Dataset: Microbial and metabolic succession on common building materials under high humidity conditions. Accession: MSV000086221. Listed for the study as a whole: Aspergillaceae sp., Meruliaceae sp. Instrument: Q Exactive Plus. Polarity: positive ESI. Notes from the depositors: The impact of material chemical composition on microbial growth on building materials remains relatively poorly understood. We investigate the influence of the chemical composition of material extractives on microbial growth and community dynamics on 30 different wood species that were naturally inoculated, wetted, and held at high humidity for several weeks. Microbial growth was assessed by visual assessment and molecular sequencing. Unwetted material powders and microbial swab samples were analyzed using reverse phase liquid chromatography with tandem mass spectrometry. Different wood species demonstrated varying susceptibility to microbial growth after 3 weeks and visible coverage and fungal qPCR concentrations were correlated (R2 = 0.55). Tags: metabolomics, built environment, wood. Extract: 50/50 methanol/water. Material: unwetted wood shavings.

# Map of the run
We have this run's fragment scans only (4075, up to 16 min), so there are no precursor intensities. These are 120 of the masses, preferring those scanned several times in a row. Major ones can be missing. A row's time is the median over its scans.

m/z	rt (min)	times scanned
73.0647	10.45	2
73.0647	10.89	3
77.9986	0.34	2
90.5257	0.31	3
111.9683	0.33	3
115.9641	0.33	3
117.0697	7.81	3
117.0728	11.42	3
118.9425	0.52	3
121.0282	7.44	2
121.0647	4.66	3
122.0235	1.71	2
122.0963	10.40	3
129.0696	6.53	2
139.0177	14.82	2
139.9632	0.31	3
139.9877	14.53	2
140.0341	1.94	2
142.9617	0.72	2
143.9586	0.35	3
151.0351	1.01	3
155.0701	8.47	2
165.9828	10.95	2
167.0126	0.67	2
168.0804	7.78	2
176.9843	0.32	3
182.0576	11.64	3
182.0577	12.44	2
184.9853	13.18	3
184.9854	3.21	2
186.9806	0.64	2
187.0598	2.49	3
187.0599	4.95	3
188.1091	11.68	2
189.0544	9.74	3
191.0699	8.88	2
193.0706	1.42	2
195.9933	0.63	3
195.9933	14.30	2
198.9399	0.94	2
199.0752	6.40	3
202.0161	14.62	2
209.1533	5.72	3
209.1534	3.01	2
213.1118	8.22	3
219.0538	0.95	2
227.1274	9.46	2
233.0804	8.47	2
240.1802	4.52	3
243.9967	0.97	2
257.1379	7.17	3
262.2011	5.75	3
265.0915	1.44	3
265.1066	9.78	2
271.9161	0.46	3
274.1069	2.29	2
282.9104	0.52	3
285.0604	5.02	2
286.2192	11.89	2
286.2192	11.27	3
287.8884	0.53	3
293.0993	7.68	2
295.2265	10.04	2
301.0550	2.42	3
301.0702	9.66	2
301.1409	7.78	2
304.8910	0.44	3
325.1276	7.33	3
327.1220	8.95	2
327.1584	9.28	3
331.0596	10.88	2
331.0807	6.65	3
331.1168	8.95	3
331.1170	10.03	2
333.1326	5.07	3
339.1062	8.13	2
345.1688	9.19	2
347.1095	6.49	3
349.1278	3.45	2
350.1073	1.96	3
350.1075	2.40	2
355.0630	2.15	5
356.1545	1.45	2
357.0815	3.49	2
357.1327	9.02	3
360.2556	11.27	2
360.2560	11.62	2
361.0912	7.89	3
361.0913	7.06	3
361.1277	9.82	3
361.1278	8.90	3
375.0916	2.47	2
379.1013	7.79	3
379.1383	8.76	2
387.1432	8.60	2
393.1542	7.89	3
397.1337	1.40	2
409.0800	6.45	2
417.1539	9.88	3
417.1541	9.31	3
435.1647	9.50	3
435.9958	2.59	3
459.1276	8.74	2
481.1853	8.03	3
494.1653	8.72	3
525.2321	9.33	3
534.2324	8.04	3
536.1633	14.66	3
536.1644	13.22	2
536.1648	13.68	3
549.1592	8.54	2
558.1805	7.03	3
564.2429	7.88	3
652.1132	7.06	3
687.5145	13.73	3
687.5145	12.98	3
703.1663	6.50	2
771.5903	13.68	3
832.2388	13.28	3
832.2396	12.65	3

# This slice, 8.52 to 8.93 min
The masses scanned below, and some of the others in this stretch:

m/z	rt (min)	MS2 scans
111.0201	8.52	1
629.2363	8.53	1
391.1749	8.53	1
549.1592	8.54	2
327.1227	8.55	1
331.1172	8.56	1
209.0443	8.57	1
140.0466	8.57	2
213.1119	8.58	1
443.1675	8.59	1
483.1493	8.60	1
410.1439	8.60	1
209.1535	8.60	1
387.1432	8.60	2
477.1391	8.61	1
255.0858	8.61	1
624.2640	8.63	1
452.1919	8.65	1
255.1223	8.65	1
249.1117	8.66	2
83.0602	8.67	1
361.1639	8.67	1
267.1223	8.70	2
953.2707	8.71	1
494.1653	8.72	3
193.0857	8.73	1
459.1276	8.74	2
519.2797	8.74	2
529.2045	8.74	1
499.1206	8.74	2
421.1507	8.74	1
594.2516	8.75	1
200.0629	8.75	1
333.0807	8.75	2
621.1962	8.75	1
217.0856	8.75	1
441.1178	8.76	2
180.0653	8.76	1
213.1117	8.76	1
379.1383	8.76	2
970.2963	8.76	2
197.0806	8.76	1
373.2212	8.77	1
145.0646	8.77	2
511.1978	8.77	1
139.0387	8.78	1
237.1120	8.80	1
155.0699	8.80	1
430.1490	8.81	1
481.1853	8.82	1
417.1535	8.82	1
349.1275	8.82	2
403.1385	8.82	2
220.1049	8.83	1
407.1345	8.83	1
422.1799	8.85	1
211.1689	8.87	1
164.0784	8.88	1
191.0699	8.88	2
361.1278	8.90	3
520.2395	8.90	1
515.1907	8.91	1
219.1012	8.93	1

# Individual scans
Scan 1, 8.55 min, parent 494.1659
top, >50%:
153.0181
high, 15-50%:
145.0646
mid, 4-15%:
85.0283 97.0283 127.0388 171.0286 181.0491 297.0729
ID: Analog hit: 5,8-dihydroxy-4-oxo-1,2,3,4-tetrahydro-1-naphthalenyl 6-o-(3,4,5-trihydroxybenzoyl)-beta-d-glucopyranoside | O=C(OCC1OC(OC2CCC(=O)c3c(O)ccc(O)c32)C(O)C(O)C1O)c1cc(O)c(O)c(O)c1 | [M+NH4]+ | delta -31.9898 | -O2. (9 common, 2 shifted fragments) Likely C23H24O11, observed as [M+NH4]+. Likely change: two oxygens fewer. Treat the relationship as a lead only.
Peak assignments: 85.0283 C4H5O2+ | 97.0283 C5H5O2+ | 127.0388 C6H7O3+ | 145.0646 C10H9O+ | 153.0181 C7H5O4+ | 171.0286 C7H7O5+

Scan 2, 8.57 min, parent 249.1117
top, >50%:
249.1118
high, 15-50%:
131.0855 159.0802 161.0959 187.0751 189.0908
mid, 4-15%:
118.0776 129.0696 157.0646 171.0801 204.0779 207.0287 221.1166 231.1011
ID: Ion formula C14H17O4+; adduct and structure open.
Peak assignments: 118.0776 C9H10+• | 129.0696 C10H9+ | 131.0855 C10H11+ | 157.0646 C11H9O+ loss of C3H8O3 | 159.0802 C11H11O+ loss of C3H6O3 | 161.0959 C11H13O+ loss of C3H4O3 | 171.0801 C12H11O+ loss of C2H6O3 | 187.0751 C12H11O2+ loss of C2H6O2 | 189.0908 C12H13O2+ loss of C2H4O2 | 204.0779 C12H12O3+• | 221.1166 C13H17O3+ loss of CO | 231.1011 C14H15O3+ loss of H2O | 249.1118 C14H17O4+ precursor

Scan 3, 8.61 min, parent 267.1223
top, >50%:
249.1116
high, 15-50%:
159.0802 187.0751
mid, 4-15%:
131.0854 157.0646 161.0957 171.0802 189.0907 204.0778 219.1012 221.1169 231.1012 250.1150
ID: Likely formula C14H18O5 ([M+H]+, ion C14H19O5+).
Peak assignments: 131.0854 C10H11+ | 157.0646 C11H9O+ | 159.0802 C11H11O+ | 161.0957 C11H13O+ | 171.0802 C12H11O+ | 187.0751 C12H11O2+ | 189.0907 C12H13O2+ loss of C2H6O3 | 219.1012 C13H15O3+ loss of CH4O2 | 221.1169 C13H17O3+ loss of CH2O2 | 231.1012 C14H15O3+ loss of 2 H2O | 249.1116 C14H17O4+ loss of H2O

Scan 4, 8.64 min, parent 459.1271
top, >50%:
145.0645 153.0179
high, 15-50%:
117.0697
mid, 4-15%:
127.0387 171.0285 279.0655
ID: [M+H-H2O]+ of C23H24O11; a weak lead is O=C(OCC1OC(OC2CCC(=O)c3ccccc32)C(O)C(O)C1O)c1cc(O)c(O)c(O)c1 or something close to it.
Chance of each structure for C23H24O11 [M+H-H2O]+: 10% O=C(OCC1OC(OC2CCC(=O)c3ccccc32)C(O)C(O)C1O)c1cc(O)c(O)c(O)c1 | 90% not listed
Peak assignments: 117.0697 C9H9+ | 127.0387 C6H7O3+ | 145.0645 C10H9O+ | 153.0179 C7H5O4+ | 171.0285 C7H7O5+ | 279.0655 C17H11O4+

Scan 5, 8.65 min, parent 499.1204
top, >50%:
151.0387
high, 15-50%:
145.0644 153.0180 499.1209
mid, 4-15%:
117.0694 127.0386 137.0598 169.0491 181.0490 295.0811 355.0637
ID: Comes out with scan 4, and the two masses fit one molecule, C23H24O11, as [M+H-H2O]+ there and [M+Na]+ here. The ion is then C23H24NaO11+.
Peak assignments: 117.0694 C9H9+ | 127.0386 C6H7O3+ | 137.0598 C8H9O2+ | 145.0644 C10H9O+ | 151.0387 C8H7O3+ | 153.0180 C7H5O4+ | 169.0491 C8H9O4+ | 181.0490 C9H9O4+ | 295.0811 C14H15O7+ | 355.0637 C13H16NaO10+ | 499.1209 C23H24NaO11+ precursor

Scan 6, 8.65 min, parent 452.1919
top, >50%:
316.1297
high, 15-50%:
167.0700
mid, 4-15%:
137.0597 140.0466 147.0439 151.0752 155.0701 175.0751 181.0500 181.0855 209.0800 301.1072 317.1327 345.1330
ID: Fragments with one fitting formula: 155.0701 C8H11O3+. Formula candidates: C22H30NO9+ 0.20. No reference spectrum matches.

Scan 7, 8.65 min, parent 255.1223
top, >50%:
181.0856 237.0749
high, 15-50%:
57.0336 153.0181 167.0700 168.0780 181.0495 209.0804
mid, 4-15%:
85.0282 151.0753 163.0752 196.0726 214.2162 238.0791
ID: Ion formula probably C13H19O5+.
Peak assignments: 57.0336 C3H5O+ | 85.0282 C4H5O2+ | 151.0753 C9H11O2+ | 153.0181 C7H5O4+ | 163.0752 C10H11O2+ loss of C3H8O3 | 167.0700 C9H11O3+ loss of C4H8O2 | 168.0780 C9H12O3+• | 181.0495 C9H9O4+ loss of C4H10O | 181.0856 C10H13O3+ loss of C3H6O2 | 196.0726 C10H12O4+• | 209.0804 C11H13O4+ loss of C2H6O

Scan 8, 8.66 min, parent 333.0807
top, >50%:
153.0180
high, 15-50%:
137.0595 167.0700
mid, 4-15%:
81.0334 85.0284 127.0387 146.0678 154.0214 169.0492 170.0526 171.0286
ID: Likely formula C13H16O10 ([M+H]+, ion C13H17O10+).
Peak assignments: 81.0334 C5H5O+ | 85.0284 C4H5O2+ | 127.0387 C6H7O3+ | 137.0595 C8H9O2+ | 153.0180 C7H5O4+ | 167.0700 C9H11O3+ | 169.0492 C8H9O4+ | 171.0286 C7H7O5+

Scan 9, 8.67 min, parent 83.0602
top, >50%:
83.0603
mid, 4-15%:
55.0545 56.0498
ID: Likely formula C4H6N2 ([M+H]+, ion C4H7N2+).
Chance of each structure for C4H6N2 [M+H]+: 33% Fomepizole, Cc1cn[nH]c1 | 5% 4-methylimidazole, Cc1cnc[nH]1 | 4% N-methylpyrazole, Cn1cccn1 | 3% 5-methyl-1H-pyrazole, Cc1ccn[nH]1 | 3% 1-Methylimidazole, Cn1ccnc1 | 52% not listed
Peak assignments: 56.0498 C3H6N+ loss of HCN | 83.0603 C4H7N2+ precursor

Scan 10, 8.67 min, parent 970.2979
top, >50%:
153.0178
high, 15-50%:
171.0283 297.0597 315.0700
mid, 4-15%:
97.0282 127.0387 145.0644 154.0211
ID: Appears at about the same time as scan 4, and together they fit one molecule, C23H24O11, as [M+H-H2O]+ there and [2M+NH4]+ here. So this ion is probably C46H52NO22+.
Peak assignments: 97.0282 C5H5O2+ | 127.0387 C6H7O3+ | 145.0644 C10H9O+ | 153.0178 C7H5O4+ | 171.0283 C7H7O5+ | 297.0597 C13H13O8+ | 315.0700 C13H15O9+

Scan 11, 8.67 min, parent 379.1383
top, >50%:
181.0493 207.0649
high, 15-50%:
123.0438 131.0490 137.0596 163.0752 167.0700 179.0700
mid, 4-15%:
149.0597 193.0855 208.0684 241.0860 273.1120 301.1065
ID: Ion formula C19H23O8+; adduct and structure open.
Peak assignments: 123.0438 C7H7O2+ | 131.0490 C9H7O+ | 137.0596 C8H9O2+ | 149.0597 C9H9O2+ | 163.0752 C10H11O2+ | 167.0700 C9H11O3+ | 179.0700 C10H11O3+ | 181.0493 C9H9O4+ | 193.0855 C11H13O3+ | 207.0649 C11H11O4+ | 241.0860 C15H13O3+ | 273.1120 C16H17O4+ | 301.1065 C17H17O5+ loss of C2H6O3

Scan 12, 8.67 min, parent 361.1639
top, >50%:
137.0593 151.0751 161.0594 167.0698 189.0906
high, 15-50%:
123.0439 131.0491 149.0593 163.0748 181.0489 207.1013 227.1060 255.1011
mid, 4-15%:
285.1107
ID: Ion formula C20H25O6+; adduct and structure open.
Peak assignments: 123.0439 C7H7O2+ | 131.0491 C9H7O+ | 137.0593 C8H9O2+ | 149.0593 C9H9O2+ | 151.0751 C9H11O2+ | 161.0594 C10H9O2+ | 163.0748 C10H11O2+ | 167.0698 C9H11O3+ | 181.0489 C9H9O4+ | 189.0906 C12H13O2+ | 207.1013 C12H15O3+ | 227.1060 C15H15O2+ | 255.1011 C16H15O3+

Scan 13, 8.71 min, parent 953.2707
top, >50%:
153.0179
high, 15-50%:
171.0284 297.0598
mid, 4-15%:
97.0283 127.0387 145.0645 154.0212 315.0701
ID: Appears at about the same time as scan 4, and the two masses fit one molecule, C23H24O11, as [M+H-H2O]+ there and [2M+H]+ here. So this ion is probably C46H49O22+.
Peak assignments: 97.0283 C5H5O2+ | 127.0387 C6H7O3+ | 145.0645 C10H9O+ | 153.0179 C7H5O4+ | 171.0284 C7H7O5+ | 297.0598 C13H13O8+ | 315.0701 C13H15O9+

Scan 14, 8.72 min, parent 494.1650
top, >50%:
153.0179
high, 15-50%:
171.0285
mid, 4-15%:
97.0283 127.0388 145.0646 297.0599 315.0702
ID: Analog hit: 5,8-dihydroxy-4-oxo-1,2,3,4-tetrahydro-1-naphthalenyl 6-o-(3,4,5-trihydroxybenzoyl)-beta-d-glucopyranoside | O=C(OCC1OC(OC2CCC(=O)c3c(O)ccc(O)c32)C(O)C(O)C1O)c1cc(O)c(O)c(O)c1 | [M+NH4]+ | delta -31.9898 | -O2. (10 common, 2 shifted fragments) Ion C23H28NO11+, neutral C23H24O11. Suggests two oxygens fewer.
Peak assignments: 97.0283 C5H5O2+ | 127.0388 C6H7O3+ | 145.0646 C10H9O+ | 153.0179 C7H5O4+ | 171.0285 C7H7O5+ | 297.0599 C13H13O8+ | 315.0702 C13H15O9+

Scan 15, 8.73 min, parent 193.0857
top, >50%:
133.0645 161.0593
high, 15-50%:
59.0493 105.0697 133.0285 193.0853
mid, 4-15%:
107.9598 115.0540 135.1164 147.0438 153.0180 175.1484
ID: Ion formula C11H13O3+; adduct and structure open. Class: Phenols.
Peak assignments: 59.0493 C3H7O+ | 105.0697 C8H9+ loss of C3H4O3 | 115.0540 C9H7+ loss of C2H6O3 | 133.0285 C8H5O2+ loss of C3H8O | 133.0645 C9H9O+ loss of C2H4O2 | 147.0438 C9H7O2+ loss of C2H6O | 161.0593 C10H9O2+ loss of CH4O | 193.0853 C11H13O3+ precursor

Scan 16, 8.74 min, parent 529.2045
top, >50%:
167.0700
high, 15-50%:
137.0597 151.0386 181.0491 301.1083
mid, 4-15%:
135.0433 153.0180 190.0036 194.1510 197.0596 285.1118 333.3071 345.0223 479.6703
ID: Ion formula probably C28H33O10+. This scan alone may not settle the call.
Peak assignments: 135.0433 C8H7O2+ | 137.0597 C8H9O2+ | 151.0386 C8H7O3+ | 153.0180 C7H5O4+ | 167.0700 C9H11O3+ | 181.0491 C9H9O4+ | 197.0596 C13H9O2+ | 285.1118 C17H17O4+

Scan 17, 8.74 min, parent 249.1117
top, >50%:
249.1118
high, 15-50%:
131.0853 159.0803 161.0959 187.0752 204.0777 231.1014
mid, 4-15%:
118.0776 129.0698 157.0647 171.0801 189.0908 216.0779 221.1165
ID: Comes out with scan 3, and together they fit one molecule, C14H18O5, as [M+H]+ there and [M+H-H2O]+ here. That would make the ion C14H17O4+.
Peak assignments: 118.0776 C9H10+• | 129.0698 C10H9+ | 131.0853 C10H11+ | 157.0647 C11H9O+ loss of C3H8O3 | 159.0803 C11H11O+ loss of C3H6O3 | 161.0959 C11H13O+ loss of C3H4O3 | 171.0801 C12H11O+ loss of C2H6O3 | 187.0752 C12H11O2+ loss of C2H6O2 | 189.0908 C12H13O2+ loss of C2H4O2 | 204.0777 C12H12O3+• | 216.0779 C13H12O3+• | 221.1165 C13H17O3+ loss of CO | 231.1014 C14H15O3+ loss of H2O | 249.1118 C14H17O4+ precursor

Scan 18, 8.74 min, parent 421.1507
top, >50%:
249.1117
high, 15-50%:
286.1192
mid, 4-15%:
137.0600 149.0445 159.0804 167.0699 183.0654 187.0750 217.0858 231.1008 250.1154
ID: Fragments with one fitting formula: 137.0600 C8H9O2+. Formula candidates: C22H21N4O5+ 0.17. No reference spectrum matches.

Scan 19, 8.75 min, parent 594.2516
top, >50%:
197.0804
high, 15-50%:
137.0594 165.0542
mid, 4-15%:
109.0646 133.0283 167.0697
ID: Likely formula C29H36O12 ([M+NH4]+, ion C29H40NO12+). Class: Dibenzylbutane lignans.
Peak assignments: 109.0646 C7H9O+ | 133.0283 C8H5O2+ | 137.0594 C8H9O2+ | 165.0542 C9H9O3+ | 167.0697 C9H11O3+ | 197.0804 C10H13O4+

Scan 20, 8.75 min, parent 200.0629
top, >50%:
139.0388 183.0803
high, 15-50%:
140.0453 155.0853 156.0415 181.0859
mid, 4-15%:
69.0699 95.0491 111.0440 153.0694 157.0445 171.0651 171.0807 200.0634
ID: Ion formula probably C9H11O5+. What was isolated is the M+1 isotope of that ion.

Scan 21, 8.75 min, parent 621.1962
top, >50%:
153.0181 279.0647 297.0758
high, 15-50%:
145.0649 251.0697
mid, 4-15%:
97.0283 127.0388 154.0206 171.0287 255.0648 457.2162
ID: Formula candidates: C33H33O12+ 0.82. If right, neutral C33H32O12, [M+H]+. Assuming C33H33O12+: peaks explained: 297.0758 C17H13O5+, 279.0647 C17H11O4+, 255.0648 C15H11O4+, 251.0697 C16H11O3+, 171.0287 C7H7O5+, 153.0181 C7H5O4+, 145.0649 C10H9O+, 127.0388 C6H7O3+, 97.0283 C5H5O2+. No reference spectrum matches.

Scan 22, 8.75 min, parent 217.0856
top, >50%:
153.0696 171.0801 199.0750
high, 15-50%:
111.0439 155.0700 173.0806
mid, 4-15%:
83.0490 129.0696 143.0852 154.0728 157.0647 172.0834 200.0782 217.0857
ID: Likely formula C13H12O3 ([M+H]+, ion C13H13O3+).
Peak assignments: 83.0490 C5H7O+ | 111.0439 C6H7O2+ | 129.0696 C10H9+ loss of C3H4O3 | 143.0852 C11H11+ loss of C2H2O3 | 153.0696 C12H9+ loss of CH2O2 + H2O | 157.0647 C11H9O+ loss of C2H4O2 | 171.0801 C12H11O+ loss of CH2O2 | 199.0750 C13H11O2+ loss of H2O | 217.0857 C13H13O3+ precursor

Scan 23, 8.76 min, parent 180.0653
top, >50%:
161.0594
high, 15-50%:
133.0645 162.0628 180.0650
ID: Ion formula C9H10NO3+; adduct and structure open. Much of the strong signal is not assigned to this ion.

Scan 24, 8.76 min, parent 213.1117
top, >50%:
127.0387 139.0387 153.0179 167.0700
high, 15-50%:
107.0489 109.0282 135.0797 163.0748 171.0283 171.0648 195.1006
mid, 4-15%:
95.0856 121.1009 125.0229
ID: Likely formula C11H16O4 ([M+H]+, ion C11H17O4+).
Chance of each structure for C11H16O4 [M+H]+: 7% 4-(3-hydroxypropyl)-2,6-dimethoxyphenol, COc1cc(CCCO)cc(OC)c1O | 4% 2,6-diethoxy-4-(hydroxymethyl)phenol, CCOc1cc(CO)cc(OCC)c1O | 89% not listed
Peak assignments: 95.0856 C7H11+ | 107.0489 C7H7O+ | 109.0282 C6H5O2+ | 121.1009 C9H13+ loss of C2H4O4 | 125.0229 C6H5O3+ loss of C5H12O | 127.0387 C6H7O3+ loss of C5H10O | 135.0797 C9H11O+ loss of C2H6O3 | 139.0387 C7H7O3+ loss of C4H10O | 163.0748 C10H11O2+ | 167.0700 C9H11O3+ loss of C2H6O | 171.0648 C8H11O4+ loss of C3H6 | 195.1006 C11H15O3+ loss of H2O

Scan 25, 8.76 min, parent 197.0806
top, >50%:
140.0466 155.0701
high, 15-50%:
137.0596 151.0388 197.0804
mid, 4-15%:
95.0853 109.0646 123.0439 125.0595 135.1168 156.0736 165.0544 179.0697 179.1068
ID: Ion formula C10H13O4+; adduct and structure open.
Peak assignments: 95.0853 C7H11+ | 109.0646 C7H9O+ loss of C3H4O3 | 123.0439 C7H7O2+ loss of C3H6O2 | 125.0595 C7H9O2+ loss of C3H4O2 | 137.0596 C8H9O2+ loss of C2H4O2 | 140.0466 C7H8O3+• | 151.0388 C8H7O3+ loss of C2H6O | 155.0701 C8H11O3+ loss of C2H2O | 165.0544 C9H9O3+ loss of CH4O | 179.0697 C10H11O3+ loss of H2O | 197.0804 C10H13O4+ precursor

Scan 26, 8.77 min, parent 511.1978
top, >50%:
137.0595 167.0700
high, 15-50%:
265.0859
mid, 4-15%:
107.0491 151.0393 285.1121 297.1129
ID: Likely formula C28H30O9 ([M+H]+, ion C28H31O9+).
Peak assignments: 107.0491 C7H7O+ | 137.0595 C8H9O2+ | 151.0393 C8H7O3+ | 167.0700 C9H11O3+ | 265.0859 C17H13O3+ | 285.1121 C17H17O4+

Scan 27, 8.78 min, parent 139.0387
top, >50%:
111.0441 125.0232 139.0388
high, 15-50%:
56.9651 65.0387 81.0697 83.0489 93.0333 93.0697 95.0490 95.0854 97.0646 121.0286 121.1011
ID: Ion formula C7H7O3+; adduct and structure open.
Peak assignments: 65.0387 C5H5+ loss of C2H2O3 | 83.0489 C5H7O+ loss of C2O2 | 93.0333 C6H5O+ loss of CH2O2 | 95.0490 C6H7O+ loss of CO2 | 111.0441 C6H7O2+ loss of CO | 121.0286 C7H5O2+ loss of H2O | 125.0232 C6H5O3+ loss of CH2

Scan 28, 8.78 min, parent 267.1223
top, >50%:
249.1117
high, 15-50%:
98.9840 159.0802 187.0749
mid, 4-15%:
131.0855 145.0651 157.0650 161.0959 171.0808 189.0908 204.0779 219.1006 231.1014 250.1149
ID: Likely formula C14H18O5 ([M+H]+, ion C14H19O5+).
Peak assignments: 131.0855 C10H11+ | 145.0651 C10H9O+ | 157.0650 C11H9O+ | 159.0802 C11H11O+ | 161.0959 C11H13O+ | 171.0808 C12H11O+ | 187.0749 C12H11O2+ | 189.0908 C12H13O2+ loss of C2H6O3 | 219.1006 C13H15O3+ loss of CH4O2 | 231.1014 C14H15O3+ loss of 2 H2O | 249.1117 C14H17O4+ loss of H2O

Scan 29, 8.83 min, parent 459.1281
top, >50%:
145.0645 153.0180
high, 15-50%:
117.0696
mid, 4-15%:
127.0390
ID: Ion formula C23H23O10+; adduct and structure open.
Peak assignments: 117.0696 C9H9+ | 127.0390 C6H7O3+ | 145.0645 C10H9O+ | 153.0180 C7H5O4+

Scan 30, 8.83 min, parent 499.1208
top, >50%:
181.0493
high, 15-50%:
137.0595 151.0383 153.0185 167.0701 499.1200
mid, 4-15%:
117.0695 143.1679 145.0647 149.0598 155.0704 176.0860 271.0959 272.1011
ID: Comes out with scan 4, and together they fit one molecule, C23H24O11, as [M+H-H2O]+ there and [M+Na]+ here. The ion is then C23H24NaO11+.
Peak assignments: 117.0695 C9H9+ | 137.0595 C8H9O2+ | 145.0647 C10H9O+ | 149.0598 C9H9O2+ | 151.0383 C8H7O3+ | 153.0185 C7H5O4+ | 155.0704 C8H11O3+ | 167.0701 C9H11O3+ | 181.0493 C9H9O4+ | 271.0959 C16H15O4+ | 499.1200 C23H24NaO11+ precursor

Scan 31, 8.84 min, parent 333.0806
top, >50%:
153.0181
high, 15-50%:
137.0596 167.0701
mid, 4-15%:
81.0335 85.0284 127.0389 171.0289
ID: Likely formula C13H16O10 ([M+H]+, ion C13H17O10+).
Peak assignments: 81.0335 C5H5O+ | 85.0284 C4H5O2+ | 127.0389 C6H7O3+ | 137.0596 C8H9O2+ | 153.0181 C7H5O4+ | 167.0701 C9H11O3+ | 171.0289 C7H7O5+

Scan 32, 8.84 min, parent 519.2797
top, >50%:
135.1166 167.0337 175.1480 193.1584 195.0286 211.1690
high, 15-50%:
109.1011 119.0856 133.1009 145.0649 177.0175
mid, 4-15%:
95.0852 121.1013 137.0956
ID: Ion formula C25H43O11+; adduct and structure open. Class: Fatty Acyls.
Peak assignments: 95.0852 C7H11+ | 109.1011 C8H13+ | 119.0856 C9H11+ | 121.1013 C9H13+ | 133.1009 C10H13+ | 135.1166 C10H15+ | 137.0956 C9H13O+ | 145.0649 C10H9O+ | 167.0337 C8H7O4+ | 175.1480 C13H19+ | 177.0175 C9H5O4+ | 193.1584 C13H21O+ | 195.0286 C9H7O5+ | 211.1690 C13H23O2+

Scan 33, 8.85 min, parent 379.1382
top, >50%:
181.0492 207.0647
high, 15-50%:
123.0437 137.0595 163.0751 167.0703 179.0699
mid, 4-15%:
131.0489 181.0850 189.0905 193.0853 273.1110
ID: Ion formula C19H23O8+; adduct and structure open.
Peak assignments: 123.0437 C7H7O2+ | 131.0489 C9H7O+ | 137.0595 C8H9O2+ | 163.0751 C10H11O2+ | 167.0703 C9H11O3+ | 179.0699 C10H11O3+ | 181.0492 C9H9O4+ | 181.0850 C10H13O3+ | 189.0905 C12H13O2+ | 193.0853 C11H13O3+ | 207.0647 C11H11O4+ | 273.1110 C16H17O4+

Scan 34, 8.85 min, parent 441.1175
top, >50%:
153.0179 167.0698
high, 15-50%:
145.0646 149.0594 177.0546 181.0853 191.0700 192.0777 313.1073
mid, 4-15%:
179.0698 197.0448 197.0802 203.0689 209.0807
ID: Ion formula probably C23H21O9+.
Peak assignments: 145.0646 C10H9O+ | 149.0594 C9H9O2+ | 153.0179 C7H5O4+ | 167.0698 C9H11O3+ | 177.0546 C10H9O3+ | 179.0698 C10H11O3+ | 181.0853 C10H13O3+ | 191.0700 C11H11O3+ | 192.0777 C11H12O3+• | 197.0448 C9H9O5+ | 197.0802 C10H13O4+ | 209.0807 C11H13O4+ | 313.1073 C18H17O5+

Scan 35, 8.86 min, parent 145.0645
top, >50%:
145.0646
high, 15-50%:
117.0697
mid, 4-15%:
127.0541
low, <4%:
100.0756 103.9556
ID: Ion formula C10H9O+; adduct and structure open.
Peak assignments: 117.0697 C9H9+ loss of CO | 127.0541 C10H7+ loss of H2O | 145.0646 C10H9O+ precursor

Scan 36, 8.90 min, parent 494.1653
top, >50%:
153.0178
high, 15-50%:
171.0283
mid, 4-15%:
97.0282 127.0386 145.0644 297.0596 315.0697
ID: Level 3: related to the [M+NH4]+ ion of 5,8-dihydroxy-4-oxo-1,2,3,4-tetrahydro-1-naphthalenyl 6-o-(3,4,5-trihydroxybenzoyl)-beta-d-glucopyranoside, O=C(OCC1OC(OC2CCC(=O)c3c(O)ccc(O)c32)C(O)C(O)C1O)c1cc(O)c(O)c(O)c1, with -O2 (-31.9898 Da). 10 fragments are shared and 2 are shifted. Likely C23H24O11, observed as [M+NH4]+. Likely change: two oxygens fewer.
Peak assignments: 97.0282 C5H5O2+ | 127.0386 C6H7O3+ | 145.0644 C10H9O+ | 153.0178 C7H5O4+ | 171.0283 C7H7O5+ | 297.0596 C13H13O8+ | 315.0697 C13H15O9+

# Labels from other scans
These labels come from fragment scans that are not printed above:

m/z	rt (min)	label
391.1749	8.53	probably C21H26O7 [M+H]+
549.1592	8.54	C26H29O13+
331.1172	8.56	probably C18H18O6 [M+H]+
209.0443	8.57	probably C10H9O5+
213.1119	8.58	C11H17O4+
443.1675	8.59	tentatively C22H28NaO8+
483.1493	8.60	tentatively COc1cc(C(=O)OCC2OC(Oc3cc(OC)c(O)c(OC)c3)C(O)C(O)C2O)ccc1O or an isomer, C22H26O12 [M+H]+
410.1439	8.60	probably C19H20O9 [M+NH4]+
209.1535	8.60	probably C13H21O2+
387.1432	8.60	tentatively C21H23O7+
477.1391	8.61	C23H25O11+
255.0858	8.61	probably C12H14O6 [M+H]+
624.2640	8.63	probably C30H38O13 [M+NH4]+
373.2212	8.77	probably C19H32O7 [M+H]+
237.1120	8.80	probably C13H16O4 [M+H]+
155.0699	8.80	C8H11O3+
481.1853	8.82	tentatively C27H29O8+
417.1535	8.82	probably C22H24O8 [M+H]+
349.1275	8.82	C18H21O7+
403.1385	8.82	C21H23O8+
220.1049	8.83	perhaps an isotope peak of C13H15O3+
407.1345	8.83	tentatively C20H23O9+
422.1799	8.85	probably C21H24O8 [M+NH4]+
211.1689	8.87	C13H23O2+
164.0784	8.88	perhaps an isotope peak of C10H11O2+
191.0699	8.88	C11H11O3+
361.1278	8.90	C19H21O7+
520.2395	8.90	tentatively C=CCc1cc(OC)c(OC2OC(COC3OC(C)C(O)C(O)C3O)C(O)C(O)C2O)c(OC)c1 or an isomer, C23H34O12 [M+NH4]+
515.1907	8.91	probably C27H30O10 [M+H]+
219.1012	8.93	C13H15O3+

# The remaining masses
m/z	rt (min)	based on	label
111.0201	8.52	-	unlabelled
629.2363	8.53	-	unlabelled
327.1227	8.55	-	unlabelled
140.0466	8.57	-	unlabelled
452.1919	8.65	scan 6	unlabelled
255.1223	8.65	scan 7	tentatively C13H19O5+
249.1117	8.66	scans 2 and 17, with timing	probably [M+H-H2O]+ of the molecule that gives 267.1223 (C14H18O5)
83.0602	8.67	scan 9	probably C4H6N2 [M+H]+
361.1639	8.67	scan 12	C20H25O6+
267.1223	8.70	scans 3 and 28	probably C14H18O5 [M+H]+
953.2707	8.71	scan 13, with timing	probably [2M+H]+ of the molecule that gives 459.1276 (C23H24O11)
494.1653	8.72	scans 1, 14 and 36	probably C23H24O11 [M+NH4]+
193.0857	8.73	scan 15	C11H13O3+
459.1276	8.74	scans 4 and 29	tentatively O=C(OCC1OC(OC2CCC(=O)c3ccccc32)C(O)C(O)C1O)c1cc(O)c(O)c(O)c1 or an isomer, C23H24O11 [M+H-H2O]+
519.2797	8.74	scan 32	C25H43O11+
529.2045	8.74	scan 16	tentatively C28H33O10+
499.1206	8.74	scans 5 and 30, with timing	probably [M+Na]+ of the molecule that gives 459.1276 (C23H24O11)
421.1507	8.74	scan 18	unlabelled
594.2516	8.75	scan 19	probably C29H36O12 [M+NH4]+
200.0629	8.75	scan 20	perhaps an isotope peak of C9H11O5+
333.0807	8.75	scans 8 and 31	probably C13H16O10 [M+H]+
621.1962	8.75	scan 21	unlabelled
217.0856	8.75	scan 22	probably C13H12O3 [M+H]+
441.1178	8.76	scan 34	tentatively C23H21O9+
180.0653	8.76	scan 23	probably C9H10NO3+ (the spectrum may be mixed)
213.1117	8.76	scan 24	probably C11H16O4 [M+H]+
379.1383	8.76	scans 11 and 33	C19H23O8+
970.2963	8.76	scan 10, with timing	probably [2M+NH4]+ of the molecule that gives 459.1276 (C23H24O11)
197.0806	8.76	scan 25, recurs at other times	C10H13O4+ (perhaps background, or a peak's tail)
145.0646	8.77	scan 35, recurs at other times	C10H9O+ (perhaps background, or a peak's tail)
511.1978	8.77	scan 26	probably C28H30O9 [M+H]+
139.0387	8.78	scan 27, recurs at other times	C7H7O3+ (perhaps background, or a peak's tail)
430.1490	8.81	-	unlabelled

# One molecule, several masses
- At 8.70 min, 2 masses probably come from one molecule, C14H18O5: 267.1223 [M+H]+ and 249.1117 [M+H-H2O]+.
- At 8.74 min, 4 masses probably come from one molecule, tentatively O=C(OCC1OC(OC2CCC(=O)c3ccccc32)C(O)C(O)C1O)c1cc(O)c(O)c(O)c1 or an isomer (C23H24O11): 459.1276 [M+H-H2O]+, 499.1206 [M+Na]+, 953.2707 [2M+H]+ and 970.2963 [2M+NH4]+.